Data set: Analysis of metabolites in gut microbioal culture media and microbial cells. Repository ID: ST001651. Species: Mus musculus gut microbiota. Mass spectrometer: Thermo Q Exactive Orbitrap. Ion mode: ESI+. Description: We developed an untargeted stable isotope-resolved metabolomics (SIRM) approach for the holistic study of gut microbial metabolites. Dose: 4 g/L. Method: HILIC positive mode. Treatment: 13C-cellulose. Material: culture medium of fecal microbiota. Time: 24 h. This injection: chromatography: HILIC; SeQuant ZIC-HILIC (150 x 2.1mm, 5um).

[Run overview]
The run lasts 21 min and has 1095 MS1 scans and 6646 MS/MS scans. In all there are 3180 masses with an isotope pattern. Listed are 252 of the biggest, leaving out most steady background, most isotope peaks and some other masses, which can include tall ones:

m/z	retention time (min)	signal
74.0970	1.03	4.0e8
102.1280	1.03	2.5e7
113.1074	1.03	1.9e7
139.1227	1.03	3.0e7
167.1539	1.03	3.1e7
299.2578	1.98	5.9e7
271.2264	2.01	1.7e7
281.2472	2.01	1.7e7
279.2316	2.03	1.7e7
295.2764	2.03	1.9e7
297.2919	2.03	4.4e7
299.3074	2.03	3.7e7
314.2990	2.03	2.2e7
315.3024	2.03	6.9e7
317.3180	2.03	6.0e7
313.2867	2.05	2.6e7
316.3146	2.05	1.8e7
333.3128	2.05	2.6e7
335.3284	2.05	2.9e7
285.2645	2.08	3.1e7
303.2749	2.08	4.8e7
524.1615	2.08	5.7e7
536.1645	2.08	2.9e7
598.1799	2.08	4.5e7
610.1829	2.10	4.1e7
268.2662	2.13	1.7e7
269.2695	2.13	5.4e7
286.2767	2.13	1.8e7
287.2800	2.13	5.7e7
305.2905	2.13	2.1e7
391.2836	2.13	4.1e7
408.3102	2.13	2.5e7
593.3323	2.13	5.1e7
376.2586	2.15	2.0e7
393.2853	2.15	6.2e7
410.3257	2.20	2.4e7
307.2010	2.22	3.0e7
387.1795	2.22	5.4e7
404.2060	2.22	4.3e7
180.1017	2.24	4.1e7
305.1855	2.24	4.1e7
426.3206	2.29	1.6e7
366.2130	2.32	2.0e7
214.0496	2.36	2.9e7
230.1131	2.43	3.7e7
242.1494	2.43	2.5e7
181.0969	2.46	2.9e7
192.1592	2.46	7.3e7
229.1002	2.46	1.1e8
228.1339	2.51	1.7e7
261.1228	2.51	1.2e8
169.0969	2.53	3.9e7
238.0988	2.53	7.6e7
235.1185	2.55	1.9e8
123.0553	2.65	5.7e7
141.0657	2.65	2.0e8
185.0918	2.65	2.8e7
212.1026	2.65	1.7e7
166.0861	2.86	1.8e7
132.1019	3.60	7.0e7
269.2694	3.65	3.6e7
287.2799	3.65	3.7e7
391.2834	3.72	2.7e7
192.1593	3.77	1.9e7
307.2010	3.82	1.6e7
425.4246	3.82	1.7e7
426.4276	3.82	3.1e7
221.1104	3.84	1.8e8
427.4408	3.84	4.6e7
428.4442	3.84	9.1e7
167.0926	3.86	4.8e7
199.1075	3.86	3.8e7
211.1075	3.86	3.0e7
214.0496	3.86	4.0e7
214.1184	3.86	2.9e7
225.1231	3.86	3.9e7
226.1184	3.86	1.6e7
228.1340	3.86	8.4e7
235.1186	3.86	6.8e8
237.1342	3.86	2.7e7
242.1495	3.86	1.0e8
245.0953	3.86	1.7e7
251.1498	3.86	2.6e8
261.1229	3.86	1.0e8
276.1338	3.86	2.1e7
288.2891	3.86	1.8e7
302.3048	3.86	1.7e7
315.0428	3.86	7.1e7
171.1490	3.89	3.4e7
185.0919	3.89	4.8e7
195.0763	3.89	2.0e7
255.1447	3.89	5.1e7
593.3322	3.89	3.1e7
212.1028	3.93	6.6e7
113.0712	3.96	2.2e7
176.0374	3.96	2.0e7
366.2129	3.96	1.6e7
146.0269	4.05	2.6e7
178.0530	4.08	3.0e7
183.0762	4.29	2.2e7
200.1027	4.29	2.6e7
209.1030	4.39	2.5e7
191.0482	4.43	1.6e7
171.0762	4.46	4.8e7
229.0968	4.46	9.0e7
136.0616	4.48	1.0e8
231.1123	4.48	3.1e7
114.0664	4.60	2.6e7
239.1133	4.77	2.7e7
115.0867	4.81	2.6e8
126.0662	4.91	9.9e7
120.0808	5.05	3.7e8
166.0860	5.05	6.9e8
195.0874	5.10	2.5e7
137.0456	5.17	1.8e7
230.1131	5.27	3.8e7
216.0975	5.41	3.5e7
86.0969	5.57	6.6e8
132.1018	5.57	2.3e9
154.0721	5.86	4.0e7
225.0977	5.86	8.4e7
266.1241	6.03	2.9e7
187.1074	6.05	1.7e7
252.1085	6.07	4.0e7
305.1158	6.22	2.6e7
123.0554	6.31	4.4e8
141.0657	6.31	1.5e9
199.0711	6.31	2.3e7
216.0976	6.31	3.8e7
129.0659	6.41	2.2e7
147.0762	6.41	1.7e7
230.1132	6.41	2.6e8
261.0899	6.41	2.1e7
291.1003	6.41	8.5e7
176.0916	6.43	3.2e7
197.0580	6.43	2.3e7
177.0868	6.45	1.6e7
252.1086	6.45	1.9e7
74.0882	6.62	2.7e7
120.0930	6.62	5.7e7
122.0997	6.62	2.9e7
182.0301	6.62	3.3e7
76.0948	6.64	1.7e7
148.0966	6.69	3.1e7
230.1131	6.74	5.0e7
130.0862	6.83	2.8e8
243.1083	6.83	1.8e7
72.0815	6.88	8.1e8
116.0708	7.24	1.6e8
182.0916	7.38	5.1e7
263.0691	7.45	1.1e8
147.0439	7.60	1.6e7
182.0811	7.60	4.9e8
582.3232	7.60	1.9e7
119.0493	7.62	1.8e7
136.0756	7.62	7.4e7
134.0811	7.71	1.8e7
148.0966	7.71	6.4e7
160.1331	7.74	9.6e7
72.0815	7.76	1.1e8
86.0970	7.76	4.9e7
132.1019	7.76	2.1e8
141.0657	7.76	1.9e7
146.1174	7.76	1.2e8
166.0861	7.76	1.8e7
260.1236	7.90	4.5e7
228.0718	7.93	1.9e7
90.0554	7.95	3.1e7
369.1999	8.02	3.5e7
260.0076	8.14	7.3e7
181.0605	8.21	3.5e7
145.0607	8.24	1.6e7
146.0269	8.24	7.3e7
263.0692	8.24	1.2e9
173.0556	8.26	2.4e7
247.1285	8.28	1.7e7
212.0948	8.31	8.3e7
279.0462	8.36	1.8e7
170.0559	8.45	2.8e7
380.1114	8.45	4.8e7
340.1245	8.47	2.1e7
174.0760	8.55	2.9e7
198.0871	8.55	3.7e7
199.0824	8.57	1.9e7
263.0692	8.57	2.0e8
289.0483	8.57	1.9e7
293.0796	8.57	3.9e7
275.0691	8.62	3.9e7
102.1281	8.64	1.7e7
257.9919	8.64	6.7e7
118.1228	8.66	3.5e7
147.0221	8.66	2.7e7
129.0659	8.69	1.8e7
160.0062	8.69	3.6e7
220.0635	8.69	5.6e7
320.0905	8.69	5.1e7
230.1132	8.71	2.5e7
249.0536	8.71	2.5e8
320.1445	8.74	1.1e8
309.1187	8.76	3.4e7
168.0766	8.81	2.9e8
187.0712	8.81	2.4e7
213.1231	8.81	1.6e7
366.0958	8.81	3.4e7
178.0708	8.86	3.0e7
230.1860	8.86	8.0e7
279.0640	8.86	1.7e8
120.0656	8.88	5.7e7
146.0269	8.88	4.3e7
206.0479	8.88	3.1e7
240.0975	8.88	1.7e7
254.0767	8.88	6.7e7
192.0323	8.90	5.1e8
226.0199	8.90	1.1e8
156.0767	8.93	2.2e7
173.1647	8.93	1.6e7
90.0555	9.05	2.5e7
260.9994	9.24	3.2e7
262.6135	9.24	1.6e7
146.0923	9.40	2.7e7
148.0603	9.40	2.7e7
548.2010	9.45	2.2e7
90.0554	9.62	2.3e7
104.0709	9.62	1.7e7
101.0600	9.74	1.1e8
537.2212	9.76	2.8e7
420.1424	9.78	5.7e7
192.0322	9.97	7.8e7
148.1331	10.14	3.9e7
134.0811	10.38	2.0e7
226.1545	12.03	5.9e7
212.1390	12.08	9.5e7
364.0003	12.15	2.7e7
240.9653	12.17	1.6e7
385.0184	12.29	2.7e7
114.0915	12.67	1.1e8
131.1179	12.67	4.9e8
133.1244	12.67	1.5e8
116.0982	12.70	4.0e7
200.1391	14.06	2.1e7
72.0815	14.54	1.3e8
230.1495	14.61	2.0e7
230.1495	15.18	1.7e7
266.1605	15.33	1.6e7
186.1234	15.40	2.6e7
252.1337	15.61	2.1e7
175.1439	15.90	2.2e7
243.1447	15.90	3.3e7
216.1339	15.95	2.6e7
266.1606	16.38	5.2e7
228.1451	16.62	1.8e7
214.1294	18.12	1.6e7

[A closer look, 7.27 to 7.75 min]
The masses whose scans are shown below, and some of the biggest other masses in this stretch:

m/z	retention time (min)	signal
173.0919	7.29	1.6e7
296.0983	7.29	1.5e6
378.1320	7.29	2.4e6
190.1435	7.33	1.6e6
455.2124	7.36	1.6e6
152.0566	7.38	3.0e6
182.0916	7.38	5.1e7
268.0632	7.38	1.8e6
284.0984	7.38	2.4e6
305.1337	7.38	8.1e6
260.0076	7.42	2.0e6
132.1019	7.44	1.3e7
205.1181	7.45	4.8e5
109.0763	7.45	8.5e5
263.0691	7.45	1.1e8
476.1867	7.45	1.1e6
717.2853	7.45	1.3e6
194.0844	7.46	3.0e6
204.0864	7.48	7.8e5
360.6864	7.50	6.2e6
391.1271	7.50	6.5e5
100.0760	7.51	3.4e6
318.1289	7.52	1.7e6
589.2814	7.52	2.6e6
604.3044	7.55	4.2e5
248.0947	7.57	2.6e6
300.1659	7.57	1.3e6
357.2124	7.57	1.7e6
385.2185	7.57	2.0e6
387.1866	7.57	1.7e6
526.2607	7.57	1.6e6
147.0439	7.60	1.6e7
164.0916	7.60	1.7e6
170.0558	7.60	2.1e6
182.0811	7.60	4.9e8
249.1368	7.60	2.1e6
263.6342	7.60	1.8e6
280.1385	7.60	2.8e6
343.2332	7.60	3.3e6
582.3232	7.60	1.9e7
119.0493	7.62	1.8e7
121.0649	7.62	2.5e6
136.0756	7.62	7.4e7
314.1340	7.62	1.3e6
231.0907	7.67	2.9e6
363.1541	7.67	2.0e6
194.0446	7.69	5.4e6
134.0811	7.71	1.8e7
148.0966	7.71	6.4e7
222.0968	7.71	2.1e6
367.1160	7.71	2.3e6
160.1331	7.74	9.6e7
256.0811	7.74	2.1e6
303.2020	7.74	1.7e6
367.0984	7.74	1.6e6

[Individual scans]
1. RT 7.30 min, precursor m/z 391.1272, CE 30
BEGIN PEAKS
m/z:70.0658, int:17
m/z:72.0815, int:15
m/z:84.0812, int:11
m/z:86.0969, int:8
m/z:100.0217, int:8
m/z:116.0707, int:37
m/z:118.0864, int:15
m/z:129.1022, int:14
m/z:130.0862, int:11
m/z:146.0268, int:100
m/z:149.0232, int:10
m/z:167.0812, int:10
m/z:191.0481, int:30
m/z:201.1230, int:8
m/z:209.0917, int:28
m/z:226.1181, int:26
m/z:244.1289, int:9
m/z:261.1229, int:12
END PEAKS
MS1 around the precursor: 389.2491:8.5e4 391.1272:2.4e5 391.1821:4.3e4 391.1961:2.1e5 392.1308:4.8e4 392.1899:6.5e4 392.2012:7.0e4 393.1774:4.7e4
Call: Low-mass fragments fit 118.0864 C5H12NO2+, 116.0707 C5H10NO2+, 86.0969 C5H12N+, 84.0812 C5H10N+, 72.0815 C4H10N+, 70.0658 C4H8N+. Often a marker: 70.0658 (proline immonium); isomers are possible. The spectrum may be mixed.

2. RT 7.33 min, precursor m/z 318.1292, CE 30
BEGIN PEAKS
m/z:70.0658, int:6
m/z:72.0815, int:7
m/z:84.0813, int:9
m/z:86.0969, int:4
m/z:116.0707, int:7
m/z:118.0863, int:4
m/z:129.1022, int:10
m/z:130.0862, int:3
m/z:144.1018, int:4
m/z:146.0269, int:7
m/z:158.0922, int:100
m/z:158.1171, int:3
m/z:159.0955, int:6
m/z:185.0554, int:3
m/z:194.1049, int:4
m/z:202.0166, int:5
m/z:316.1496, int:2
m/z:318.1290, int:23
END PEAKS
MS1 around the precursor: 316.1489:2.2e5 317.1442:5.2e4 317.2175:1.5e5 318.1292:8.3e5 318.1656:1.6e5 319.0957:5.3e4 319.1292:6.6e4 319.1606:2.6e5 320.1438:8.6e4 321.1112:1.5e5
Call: Formula only (level 4): C12H19N3O7, [M+H]+.
Peak assignments:
70.0658 C4H8N+
72.0815 C4H10N+
84.0813 C5H10N+
86.0969 C5H12N+
116.0707 C5H10NO2+
118.0863 C5H12NO2+
129.1022 C6H13N2O+
144.1018 C7H14NO2+
158.0922 C6H12N3O2+
318.1290 C12H20N3O7+ (precursor)

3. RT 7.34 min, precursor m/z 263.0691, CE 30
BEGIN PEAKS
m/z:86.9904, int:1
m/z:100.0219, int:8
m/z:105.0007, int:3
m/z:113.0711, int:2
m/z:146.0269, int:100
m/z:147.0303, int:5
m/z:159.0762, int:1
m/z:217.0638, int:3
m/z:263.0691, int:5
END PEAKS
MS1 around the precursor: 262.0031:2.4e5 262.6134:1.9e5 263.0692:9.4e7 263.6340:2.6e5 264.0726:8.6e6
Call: Likely formula C9H14N2O5S ([M+H]+, ion C9H15N2O5S+). (p = 0.99). Class: Carboxylic acids and derivatives.
Chance of each structure for C9H14N2O5S [M+H]+:
CC(NC(=O)C1(C)NC(C(=O)O)CS1)C(=O)O (in silico): 19%
other: 81%
Peak assignments:
100.0219 C4H6NS+
146.0269 C5H8NO2S+
263.0691 C9H15N2O5S+ (precursor)

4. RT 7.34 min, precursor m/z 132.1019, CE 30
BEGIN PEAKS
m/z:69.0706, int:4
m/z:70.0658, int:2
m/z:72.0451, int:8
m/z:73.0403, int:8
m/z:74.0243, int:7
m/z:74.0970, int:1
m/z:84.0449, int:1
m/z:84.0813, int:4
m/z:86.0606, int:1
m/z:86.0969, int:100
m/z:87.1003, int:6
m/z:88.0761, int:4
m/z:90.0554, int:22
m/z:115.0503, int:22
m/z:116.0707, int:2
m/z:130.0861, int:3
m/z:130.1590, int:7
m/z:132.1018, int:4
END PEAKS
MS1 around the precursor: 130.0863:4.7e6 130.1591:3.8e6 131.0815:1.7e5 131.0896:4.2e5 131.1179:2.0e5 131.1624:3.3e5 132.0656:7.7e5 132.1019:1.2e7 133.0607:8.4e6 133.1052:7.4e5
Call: Likely formula C6H13NO2 ([M+H]+, ion C6H14NO2+). (p = 0.95). Class: Carboxylic acids and derivatives.
Chance of each structure for C6H13NO2 [M+H]+:
Leucine, CC(C)CC(N)C(=O)O: 31%
Isoleucine, CCC(C)C(N)C(=O)O: 5%
other: 64%
Peak assignments:
69.0706 C5H9+ loss of CH5NO2
72.0451 C3H6NO+ loss of C3H8O
74.0243 C2H4NO2+ loss of C4H10
84.0813 C5H10N+ loss of CH4O2
86.0969 C5H12N+ loss of CH2O2
90.0554 C3H8NO2+ loss of C3H6
132.1018 C6H14NO2+ (precursor)

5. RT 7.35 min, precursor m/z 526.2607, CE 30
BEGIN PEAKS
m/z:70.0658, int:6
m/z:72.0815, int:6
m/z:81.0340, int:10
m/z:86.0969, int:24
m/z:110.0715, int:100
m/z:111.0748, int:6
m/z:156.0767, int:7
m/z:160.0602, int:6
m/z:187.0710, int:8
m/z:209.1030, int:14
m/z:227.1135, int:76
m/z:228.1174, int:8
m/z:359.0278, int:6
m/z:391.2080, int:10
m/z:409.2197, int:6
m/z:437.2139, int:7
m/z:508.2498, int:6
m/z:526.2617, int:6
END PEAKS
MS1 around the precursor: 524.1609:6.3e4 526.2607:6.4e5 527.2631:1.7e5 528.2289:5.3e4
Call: Likely formula C22H35N7O8 ([M+H]+, ion C22H36N7O8+). (p = 0.96). Class: Polypeptides.
Chance of each structure for C22H35N7O8 [M+H]+:
CCC(C)C(NC(=O)CNC(=O)C(N)CCC(=O)O)C(=O)NC(Cc1cnc[nH]1)C(=O)NC(C)C(=O)O (in silico): 14%
CC(C)CC(NC(=O)CNC(=O)C(N)CCC(=O)O)C(=O)NC(Cc1cnc[nH]1)C(=O)NC(C)C(=O)O: 8%
other: 78%
Peak assignments:
70.0658 C4H8N+
72.0815 C4H10N+
81.0340 C5H5O+
86.0969 C5H12N+
110.0715 C5H8N3+
156.0767 C6H10N3O2+
160.0602 C6H10NO4+
187.0710 C7H11N2O4+
409.2197 C18H29N6O5+
437.2139 C19H29N6O6+ loss of C3H7NO2
508.2498 C22H34N7O7+ loss of H2O
526.2617 C22H36N7O8+ (precursor)

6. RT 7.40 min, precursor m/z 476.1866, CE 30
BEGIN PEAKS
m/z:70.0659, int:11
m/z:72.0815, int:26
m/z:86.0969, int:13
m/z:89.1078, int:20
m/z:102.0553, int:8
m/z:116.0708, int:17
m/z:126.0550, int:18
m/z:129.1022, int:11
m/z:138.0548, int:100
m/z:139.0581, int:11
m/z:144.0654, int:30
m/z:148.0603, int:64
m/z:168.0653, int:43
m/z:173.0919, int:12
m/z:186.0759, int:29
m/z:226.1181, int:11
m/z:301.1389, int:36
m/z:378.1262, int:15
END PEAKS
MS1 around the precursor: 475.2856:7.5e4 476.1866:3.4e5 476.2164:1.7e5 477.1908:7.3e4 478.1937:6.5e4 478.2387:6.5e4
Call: [M+H]+ of C19H29N3O11. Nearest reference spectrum (anNAM)-Ae, CC(=O)NC1C2OCC(O2)C(O)C1OC(C)C(=O)NC(C)C(=O)NC(CCC(=O)O)C(=O)O; the fit is partial, so an isomer is as likely.
Peak assignments:
102.0553 C4H8NO2+
116.0708 C5H10NO2+
126.0550 C6H8NO2+
129.1022 C6H13N2O+
138.0548 C7H8NO2+
144.0654 C6H10NO3+
148.0603 C5H10NO4+
168.0653 C8H10NO3+
186.0759 C8H12NO4+
301.1389 C13H21N2O6+

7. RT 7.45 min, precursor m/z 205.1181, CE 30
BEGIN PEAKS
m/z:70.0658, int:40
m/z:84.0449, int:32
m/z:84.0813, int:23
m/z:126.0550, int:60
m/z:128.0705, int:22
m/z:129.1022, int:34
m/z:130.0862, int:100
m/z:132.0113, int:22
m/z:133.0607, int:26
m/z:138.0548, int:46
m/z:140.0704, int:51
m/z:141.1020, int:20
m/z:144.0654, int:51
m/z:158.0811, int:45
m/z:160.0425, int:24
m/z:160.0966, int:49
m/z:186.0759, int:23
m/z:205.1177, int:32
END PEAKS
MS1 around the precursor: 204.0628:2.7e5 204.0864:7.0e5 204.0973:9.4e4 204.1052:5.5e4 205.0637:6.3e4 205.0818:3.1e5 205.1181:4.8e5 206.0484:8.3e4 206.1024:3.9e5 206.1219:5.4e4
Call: Likely formula C8H16N2O4 ([M+H]+, ion C8H17N2O4+). (p = 0.92).
Peak assignments:
70.0658 C4H8N+
84.0449 C4H6NO+
84.0813 C5H10N+
126.0550 C6H8NO2+
128.0705 C6H10NO2+ loss of C2H7NO2
129.1022 C6H13N2O+ loss of C2H4O3
130.0862 C6H12NO2+ loss of C2H5NO2
133.0607 C4H9N2O3+ loss of C4H8O
138.0548 C7H8NO2+
140.0704 C7H10NO2+
141.1020 C7H13N2O+ loss of CH2O2 + H2O
144.0654 C6H10NO3+ loss of C2H7NO
158.0811 C7H12NO3+ loss of CH5NO
160.0966 C7H14NO3+ loss of CH3NO
205.1177 C8H17N2O4+ (precursor)

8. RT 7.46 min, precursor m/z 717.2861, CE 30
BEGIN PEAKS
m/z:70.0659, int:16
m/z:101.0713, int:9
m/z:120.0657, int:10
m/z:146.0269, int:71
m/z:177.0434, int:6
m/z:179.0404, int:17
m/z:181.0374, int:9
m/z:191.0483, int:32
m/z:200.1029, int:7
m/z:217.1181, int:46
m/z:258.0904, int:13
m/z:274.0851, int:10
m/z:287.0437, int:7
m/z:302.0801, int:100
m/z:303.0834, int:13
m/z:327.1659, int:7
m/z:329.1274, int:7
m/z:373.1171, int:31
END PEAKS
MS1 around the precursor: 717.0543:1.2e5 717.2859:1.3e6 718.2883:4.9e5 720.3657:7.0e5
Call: Low-mass fragments fit 120.0657 C4H10NO3+, 101.0713 C4H9N2O+, 70.0659 C4H8N+. Often a marker: 70.0659 (proline immonium); isomers are possible.

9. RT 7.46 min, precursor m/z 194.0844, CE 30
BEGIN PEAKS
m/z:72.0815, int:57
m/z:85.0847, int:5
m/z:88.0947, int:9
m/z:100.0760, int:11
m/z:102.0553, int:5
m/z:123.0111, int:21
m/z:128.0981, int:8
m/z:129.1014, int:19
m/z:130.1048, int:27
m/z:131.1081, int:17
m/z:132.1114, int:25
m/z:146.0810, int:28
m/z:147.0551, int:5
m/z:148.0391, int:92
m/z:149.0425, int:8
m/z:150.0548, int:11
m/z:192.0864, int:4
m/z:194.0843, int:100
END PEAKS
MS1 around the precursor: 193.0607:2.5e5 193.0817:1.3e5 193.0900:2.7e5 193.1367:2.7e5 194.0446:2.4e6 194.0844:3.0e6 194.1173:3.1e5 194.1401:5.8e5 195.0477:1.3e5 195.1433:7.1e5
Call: Ion formula C7H16NO3S+; adduct and structure open. This ion alone may not settle the call. The spectrum may be mixed.

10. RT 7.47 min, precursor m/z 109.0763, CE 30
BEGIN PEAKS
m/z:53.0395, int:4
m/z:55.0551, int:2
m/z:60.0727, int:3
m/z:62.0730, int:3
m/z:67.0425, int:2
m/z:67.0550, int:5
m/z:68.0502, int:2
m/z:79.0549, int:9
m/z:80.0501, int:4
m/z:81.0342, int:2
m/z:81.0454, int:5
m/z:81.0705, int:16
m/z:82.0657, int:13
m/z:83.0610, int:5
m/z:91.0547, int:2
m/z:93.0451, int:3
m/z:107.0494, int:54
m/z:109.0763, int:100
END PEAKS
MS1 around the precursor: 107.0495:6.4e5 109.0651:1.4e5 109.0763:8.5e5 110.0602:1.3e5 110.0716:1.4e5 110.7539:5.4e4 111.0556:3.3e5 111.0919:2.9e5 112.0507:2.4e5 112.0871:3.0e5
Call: Likely formula C6H8N2 ([M+H]+, ion C6H9N2+).

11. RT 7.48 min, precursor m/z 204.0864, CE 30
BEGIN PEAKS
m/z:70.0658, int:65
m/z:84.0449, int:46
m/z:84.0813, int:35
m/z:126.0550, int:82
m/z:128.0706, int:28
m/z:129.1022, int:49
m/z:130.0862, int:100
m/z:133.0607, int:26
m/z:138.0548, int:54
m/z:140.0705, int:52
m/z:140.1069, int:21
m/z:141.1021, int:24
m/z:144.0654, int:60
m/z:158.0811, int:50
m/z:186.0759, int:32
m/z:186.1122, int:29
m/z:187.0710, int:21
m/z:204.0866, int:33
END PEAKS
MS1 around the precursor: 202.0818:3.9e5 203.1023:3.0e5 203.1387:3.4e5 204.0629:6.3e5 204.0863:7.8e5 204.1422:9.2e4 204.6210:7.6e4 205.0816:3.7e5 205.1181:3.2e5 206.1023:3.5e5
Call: Likely formula C8H13NO5 ([M+H]+, ion C8H14NO5+). (p = 0.84) The spectrum may be mixed.
Peak assignments:
70.0658 C4H8N+
84.0449 C4H6NO+
84.0813 C5H10N+
126.0550 C6H8NO2+ loss of C2H6O3
128.0706 C6H10NO2+ loss of C2H4O3
130.0862 C6H12NO2+ loss of C2H2O3
138.0548 C7H8NO2+
140.0705 C7H10NO2+ loss of CH2O2 + H2O
144.0654 C6H10NO3+ loss of C2H4O2
158.0811 C7H12NO3+ loss of CH2O2
186.0759 C8H12NO4+ loss of H2O
204.0866 C8H14NO5+ (precursor)

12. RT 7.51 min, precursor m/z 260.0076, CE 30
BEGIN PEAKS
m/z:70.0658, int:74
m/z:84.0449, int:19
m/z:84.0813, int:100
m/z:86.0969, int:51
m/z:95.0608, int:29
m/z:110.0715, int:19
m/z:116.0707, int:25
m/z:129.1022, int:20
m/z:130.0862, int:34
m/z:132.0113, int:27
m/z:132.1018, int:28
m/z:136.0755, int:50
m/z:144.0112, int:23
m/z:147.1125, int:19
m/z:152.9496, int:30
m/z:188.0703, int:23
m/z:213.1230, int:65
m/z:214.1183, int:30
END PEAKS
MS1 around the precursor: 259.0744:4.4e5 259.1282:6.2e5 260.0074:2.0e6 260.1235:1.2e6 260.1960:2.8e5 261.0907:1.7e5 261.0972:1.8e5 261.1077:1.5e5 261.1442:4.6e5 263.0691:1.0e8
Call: Low-mass fragments fit 95.0608 C5H7N2+, 84.0449 C4H6NO+. Often a marker: 84.0449 (glutamate or glutamine fragment); isomers are possible.

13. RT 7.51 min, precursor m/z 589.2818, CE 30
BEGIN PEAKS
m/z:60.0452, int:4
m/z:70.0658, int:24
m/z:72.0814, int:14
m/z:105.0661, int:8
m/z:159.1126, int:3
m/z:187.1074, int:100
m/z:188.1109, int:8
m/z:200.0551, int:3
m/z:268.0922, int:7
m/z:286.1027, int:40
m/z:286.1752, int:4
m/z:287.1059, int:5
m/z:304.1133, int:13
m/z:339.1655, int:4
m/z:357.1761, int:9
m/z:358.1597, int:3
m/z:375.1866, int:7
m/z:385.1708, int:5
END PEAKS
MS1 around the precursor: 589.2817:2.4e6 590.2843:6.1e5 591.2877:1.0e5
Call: Likely formula C24H40N6O11 ([M+H]+, ion C24H41N6O11+). (p = 0.89).
Peak assignments:
60.0452 C2H6NO+
70.0658 C4H8N+
72.0814 C4H10N+
105.0661 C3H9N2O2+
187.1074 C8H15N2O3+

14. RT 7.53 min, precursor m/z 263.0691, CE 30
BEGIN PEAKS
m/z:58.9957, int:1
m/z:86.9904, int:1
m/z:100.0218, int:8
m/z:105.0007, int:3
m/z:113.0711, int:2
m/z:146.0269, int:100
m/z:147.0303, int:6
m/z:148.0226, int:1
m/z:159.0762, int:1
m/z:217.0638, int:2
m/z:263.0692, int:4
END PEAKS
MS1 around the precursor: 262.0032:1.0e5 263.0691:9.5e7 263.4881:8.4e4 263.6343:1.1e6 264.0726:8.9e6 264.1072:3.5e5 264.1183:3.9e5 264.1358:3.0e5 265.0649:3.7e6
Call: Likely formula C9H14N2O5S ([M+H]+, ion C9H15N2O5S+). (p = 0.99). Class: Carboxylic acids and derivatives.
Chance of each structure for C9H14N2O5S [M+H]+:
CC(NC(=O)C1(C)NC(C(=O)O)CS1)C(=O)O (in silico): 19%
other: 81%
Peak assignments:
100.0218 C4H6NS+
146.0269 C5H8NO2S+
263.0692 C9H15N2O5S+ (precursor)

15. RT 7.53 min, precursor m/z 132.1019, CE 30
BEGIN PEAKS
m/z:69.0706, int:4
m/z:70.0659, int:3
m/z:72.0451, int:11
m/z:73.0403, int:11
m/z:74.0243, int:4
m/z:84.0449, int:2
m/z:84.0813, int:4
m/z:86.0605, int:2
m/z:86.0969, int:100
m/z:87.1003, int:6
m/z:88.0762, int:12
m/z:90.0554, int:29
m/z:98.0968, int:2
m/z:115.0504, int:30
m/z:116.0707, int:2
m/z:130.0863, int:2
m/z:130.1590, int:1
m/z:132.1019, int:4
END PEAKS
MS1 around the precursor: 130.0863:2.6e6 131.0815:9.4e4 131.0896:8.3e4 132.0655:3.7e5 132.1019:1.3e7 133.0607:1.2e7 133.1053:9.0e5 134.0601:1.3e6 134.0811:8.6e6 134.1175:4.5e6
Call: Likely formula C6H13NO2 ([M+H]+, ion C6H14NO2+). (p = 0.95).
Chance of each structure for C6H13NO2 [M+H]+:
Leucine, CC(C)CC(N)C(=O)O: 31%
Isoleucine, CCC(C)C(N)C(=O)O: 5%
other: 64%
Peak assignments:
69.0706 C5H9+ loss of CH5NO2
72.0451 C3H6NO+ loss of C3H8O
86.0969 C5H12N+ loss of CH2O2
88.0762 C4H10NO+ loss of C2H4O
90.0554 C3H8NO2+ loss of C3H6
132.1019 C6H14NO2+ (precursor)

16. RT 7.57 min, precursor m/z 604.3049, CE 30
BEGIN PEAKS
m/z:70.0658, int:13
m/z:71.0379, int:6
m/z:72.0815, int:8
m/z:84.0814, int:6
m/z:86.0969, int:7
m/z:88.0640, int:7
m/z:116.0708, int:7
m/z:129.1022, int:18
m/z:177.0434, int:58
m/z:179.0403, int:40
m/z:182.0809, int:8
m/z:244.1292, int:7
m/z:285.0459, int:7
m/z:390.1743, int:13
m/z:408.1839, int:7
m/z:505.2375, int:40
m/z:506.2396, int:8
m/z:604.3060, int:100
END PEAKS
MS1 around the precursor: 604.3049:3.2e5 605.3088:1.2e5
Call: Likely formula C26H43N7O8 ([M+Na]+, ion C26H43N7NaO8+). This ion alone may not settle the call. (p = 0.87).
Peak assignments:
70.0658 C4H8N+
72.0815 C4H10N+
84.0814 C5H10N+
86.0969 C5H12N+
116.0708 C5H10NO2+
129.1022 C6H13N2O+
177.0434 C10H6N2Na+
182.0809 C9H12NO3+
505.2375 C21H34N6NaO7+ loss of C5H9NO
604.3060 C26H43N7NaO8+ (precursor)

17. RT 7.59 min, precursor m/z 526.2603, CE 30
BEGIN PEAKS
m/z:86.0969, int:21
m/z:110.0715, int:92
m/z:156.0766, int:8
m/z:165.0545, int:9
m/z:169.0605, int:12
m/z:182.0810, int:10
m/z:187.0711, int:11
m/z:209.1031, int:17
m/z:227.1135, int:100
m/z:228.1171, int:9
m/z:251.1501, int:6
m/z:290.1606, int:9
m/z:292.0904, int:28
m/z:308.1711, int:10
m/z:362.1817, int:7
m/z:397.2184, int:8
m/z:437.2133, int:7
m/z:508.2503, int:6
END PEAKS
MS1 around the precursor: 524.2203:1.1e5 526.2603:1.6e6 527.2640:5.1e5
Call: Likely formula C22H35N7O8 ([M+H]+, ion C22H36N7O8+). (p = 0.95).
Chance of each structure for C22H35N7O8 [M+H]+:
CCC(C)C(NC(=O)CNC(=O)C(N)CCC(=O)O)C(=O)NC(Cc1cnc[nH]1)C(=O)NC(C)C(=O)O (in silico): 14%
CC(C)CC(NC(=O)CNC(=O)C(N)CCC(=O)O)C(=O)NC(Cc1cnc[nH]1)C(=O)NC(C)C(=O)O: 8%
other: 78%
Peak assignments:
86.0969 C5H12N+
110.0715 C5H8N3+
156.0766 C6H10N3O2+
165.0545 C9H9O3+
169.0605 C7H9N2O3+
182.0810 C9H12NO3+
187.0711 C7H11N2O4+
292.0904 C8H14N5O7+
397.2184 C17H29N6O5+
437.2133 C19H29N6O6+ loss of C3H7NO2
508.2503 C22H34N7O7+ loss of H2O

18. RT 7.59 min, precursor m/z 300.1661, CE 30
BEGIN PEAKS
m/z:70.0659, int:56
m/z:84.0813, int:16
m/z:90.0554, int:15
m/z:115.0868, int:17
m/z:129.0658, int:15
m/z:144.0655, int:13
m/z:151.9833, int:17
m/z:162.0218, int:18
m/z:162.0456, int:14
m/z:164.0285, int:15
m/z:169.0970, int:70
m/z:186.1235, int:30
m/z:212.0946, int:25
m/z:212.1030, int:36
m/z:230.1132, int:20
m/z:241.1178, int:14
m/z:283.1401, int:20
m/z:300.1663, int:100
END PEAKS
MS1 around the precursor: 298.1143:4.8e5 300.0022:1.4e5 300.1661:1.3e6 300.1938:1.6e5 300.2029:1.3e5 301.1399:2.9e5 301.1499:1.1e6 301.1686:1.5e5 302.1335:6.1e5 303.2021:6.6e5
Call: Likely formula C12H21N5O4 ([M+H]+, ion C12H22N5O4+). (p = 0.73).
Peak assignments:
70.0659 C4H8N+
84.0813 C5H10N+
90.0554 C3H8NO2+
115.0868 C5H11N2O+
129.0658 C5H9N2O2+
144.0655 C6H10NO3+
169.0970 C8H13N2O2+
186.1235 C8H16N3O2+
212.0946 C11H10N5+
212.1030 C9H14N3O3+ loss of C3H8N2O
230.1132 C9H16N3O4+ loss of C3H6N2
241.1178 C11H17N2O4+ loss of CH5N3
283.1401 C12H19N4O4+ loss of NH3
300.1663 C12H22N5O4+ (precursor)

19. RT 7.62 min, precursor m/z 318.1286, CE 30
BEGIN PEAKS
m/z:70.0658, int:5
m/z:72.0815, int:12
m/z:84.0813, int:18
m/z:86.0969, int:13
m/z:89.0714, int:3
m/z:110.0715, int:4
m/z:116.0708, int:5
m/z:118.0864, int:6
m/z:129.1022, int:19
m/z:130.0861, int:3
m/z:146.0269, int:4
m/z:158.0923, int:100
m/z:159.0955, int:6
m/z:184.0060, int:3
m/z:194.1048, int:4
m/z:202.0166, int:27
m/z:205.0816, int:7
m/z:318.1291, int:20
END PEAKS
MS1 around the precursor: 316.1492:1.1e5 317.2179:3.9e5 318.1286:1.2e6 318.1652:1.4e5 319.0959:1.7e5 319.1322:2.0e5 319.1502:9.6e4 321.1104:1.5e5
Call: Candidate ion formulas, none certain: C12H20N3O7+ 0.60. Top candidate: [M+H]+ of C12H19N3O7. If C12H20N3O7+: assigned ions: 205.0816 C7H13N2O5+, 158.0923 C6H12N3O2+, 129.1022 C6H13N2O+, 118.0864 C5H12NO2+, 116.0708 C5H10NO2+, 86.0969 C5H12N+, 84.0813 C5H10N+, 72.0815 C4H10N+, 70.0658 C4H8N+.

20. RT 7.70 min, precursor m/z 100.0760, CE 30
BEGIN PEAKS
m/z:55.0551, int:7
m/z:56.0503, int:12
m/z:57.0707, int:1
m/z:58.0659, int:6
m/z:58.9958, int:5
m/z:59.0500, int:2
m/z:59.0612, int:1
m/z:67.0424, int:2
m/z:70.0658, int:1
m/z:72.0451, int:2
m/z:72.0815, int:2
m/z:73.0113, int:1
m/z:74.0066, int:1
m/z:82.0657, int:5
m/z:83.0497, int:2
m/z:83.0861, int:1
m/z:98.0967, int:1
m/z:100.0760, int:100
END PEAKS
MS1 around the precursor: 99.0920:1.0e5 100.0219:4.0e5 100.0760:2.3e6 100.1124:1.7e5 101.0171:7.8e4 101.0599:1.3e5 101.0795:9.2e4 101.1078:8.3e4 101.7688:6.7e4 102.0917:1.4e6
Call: Ion formula C5H10NO+; adduct and structure open. (p = 0.90).
Peak assignments:
55.0551 C4H7+ loss of CH3NO
56.0503 C3H6N+ loss of C2H4O
57.0707 C4H9+ loss of HNCO
58.0659 C3H8N+ loss of C2H2O
59.0500 C3H7O+ loss of C2H3N
70.0658 C4H8N+ loss of CH2O
72.0451 C3H6NO+ loss of C2H4
72.0815 C4H10N+ loss of CO
82.0657 C5H8N+ loss of H2O
83.0497 C5H7O+ loss of NH3
100.0760 C5H10NO+ (precursor)

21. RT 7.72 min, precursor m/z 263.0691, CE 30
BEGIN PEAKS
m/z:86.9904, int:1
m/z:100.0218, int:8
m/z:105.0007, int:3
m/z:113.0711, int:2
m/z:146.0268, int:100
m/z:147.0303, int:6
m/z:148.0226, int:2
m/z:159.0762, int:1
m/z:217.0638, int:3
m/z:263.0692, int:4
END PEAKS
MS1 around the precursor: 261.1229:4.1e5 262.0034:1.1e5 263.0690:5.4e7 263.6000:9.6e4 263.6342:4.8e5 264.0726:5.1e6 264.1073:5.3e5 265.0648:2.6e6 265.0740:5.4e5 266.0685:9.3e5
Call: Likely formula C9H14N2O5S ([M+H]+, ion C9H15N2O5S+). (p = 0.99). Class: Carboxylic acids and derivatives.
Chance of each structure for C9H14N2O5S [M+H]+:
CC(NC(=O)C1(C)NC(C(=O)O)CS1)C(=O)O (in silico): 19%
other: 81%
Peak assignments:
100.0218 C4H6NS+
146.0268 C5H8NO2S+
263.0692 C9H15N2O5S+ (precursor)

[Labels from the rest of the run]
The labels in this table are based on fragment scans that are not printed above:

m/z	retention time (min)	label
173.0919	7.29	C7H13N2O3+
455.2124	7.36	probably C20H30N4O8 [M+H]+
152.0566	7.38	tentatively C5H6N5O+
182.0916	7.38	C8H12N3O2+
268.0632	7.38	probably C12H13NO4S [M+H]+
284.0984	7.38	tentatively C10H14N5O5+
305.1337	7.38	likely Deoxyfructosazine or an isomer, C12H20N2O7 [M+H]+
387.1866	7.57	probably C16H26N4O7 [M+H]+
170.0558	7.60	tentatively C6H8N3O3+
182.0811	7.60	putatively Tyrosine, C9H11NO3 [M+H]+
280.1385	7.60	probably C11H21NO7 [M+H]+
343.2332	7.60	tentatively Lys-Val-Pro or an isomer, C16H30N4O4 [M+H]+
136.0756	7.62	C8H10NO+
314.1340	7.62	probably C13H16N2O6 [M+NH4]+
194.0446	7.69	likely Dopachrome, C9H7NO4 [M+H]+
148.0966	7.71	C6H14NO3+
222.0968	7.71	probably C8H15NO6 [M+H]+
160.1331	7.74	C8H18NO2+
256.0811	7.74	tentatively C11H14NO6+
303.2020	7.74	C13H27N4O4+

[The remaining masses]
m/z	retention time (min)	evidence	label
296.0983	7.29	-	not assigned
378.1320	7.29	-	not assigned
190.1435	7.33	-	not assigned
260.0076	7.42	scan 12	not assigned
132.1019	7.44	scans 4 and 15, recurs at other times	probably C6H13NO2 [M+H]+ (perhaps background, or a peak's tail)
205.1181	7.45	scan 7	probably C8H16N2O4 [M+H]+
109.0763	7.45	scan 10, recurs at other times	probably C6H8N2 [M+H]+ (perhaps background, or a peak's tail)
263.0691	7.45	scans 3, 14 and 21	probably C9H14N2O5S [M+H]+
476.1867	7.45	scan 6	tentatively (anNAM)-Ae or an isomer, C19H29N3O11 [M+H]+
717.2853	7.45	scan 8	not assigned
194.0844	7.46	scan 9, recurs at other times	probably C7H16NO3S+ (the spectrum may be mixed) (perhaps background, or a peak's tail)
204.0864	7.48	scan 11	probably C8H13NO5 [M+H]+ (the spectrum may be mixed)
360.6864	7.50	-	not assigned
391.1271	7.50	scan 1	not assigned
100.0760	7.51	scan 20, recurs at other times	C5H10NO+ (perhaps background, or a peak's tail)
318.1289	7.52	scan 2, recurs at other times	probably C12H19N3O7 [M+H]+ (perhaps background, or a peak's tail)
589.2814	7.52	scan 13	probably C24H40N6O11 [M+H]+
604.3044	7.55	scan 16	probably C26H43N7O8 [M+Na]+
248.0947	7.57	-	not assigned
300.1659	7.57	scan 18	probably C12H21N5O4 [M+H]+
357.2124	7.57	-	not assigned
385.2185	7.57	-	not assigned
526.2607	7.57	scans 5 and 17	probably C22H35N7O8 [M+H]+
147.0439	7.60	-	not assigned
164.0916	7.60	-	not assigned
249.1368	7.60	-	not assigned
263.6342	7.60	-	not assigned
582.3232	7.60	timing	probably [M+H]+ of the molecule that gives 604.3044 (C26H43N7O8)
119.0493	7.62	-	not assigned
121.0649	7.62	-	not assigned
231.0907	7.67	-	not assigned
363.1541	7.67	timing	probably [2M+H]+ of the molecule that gives 182.0811 (putatively Tyrosine)
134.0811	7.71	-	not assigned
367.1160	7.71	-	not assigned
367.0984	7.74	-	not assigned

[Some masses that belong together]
- At 7.55 min, 2 masses probably come from one molecule, C26H43N7O8: 604.3044 [M+Na]+ and 582.3232 [M+H]+.
- At 7.60 min, 2 masses probably come from one molecule, putatively Tyrosine (C9H11NO3): 182.0811 [M+H]+ and 363.1541 [2M+H]+.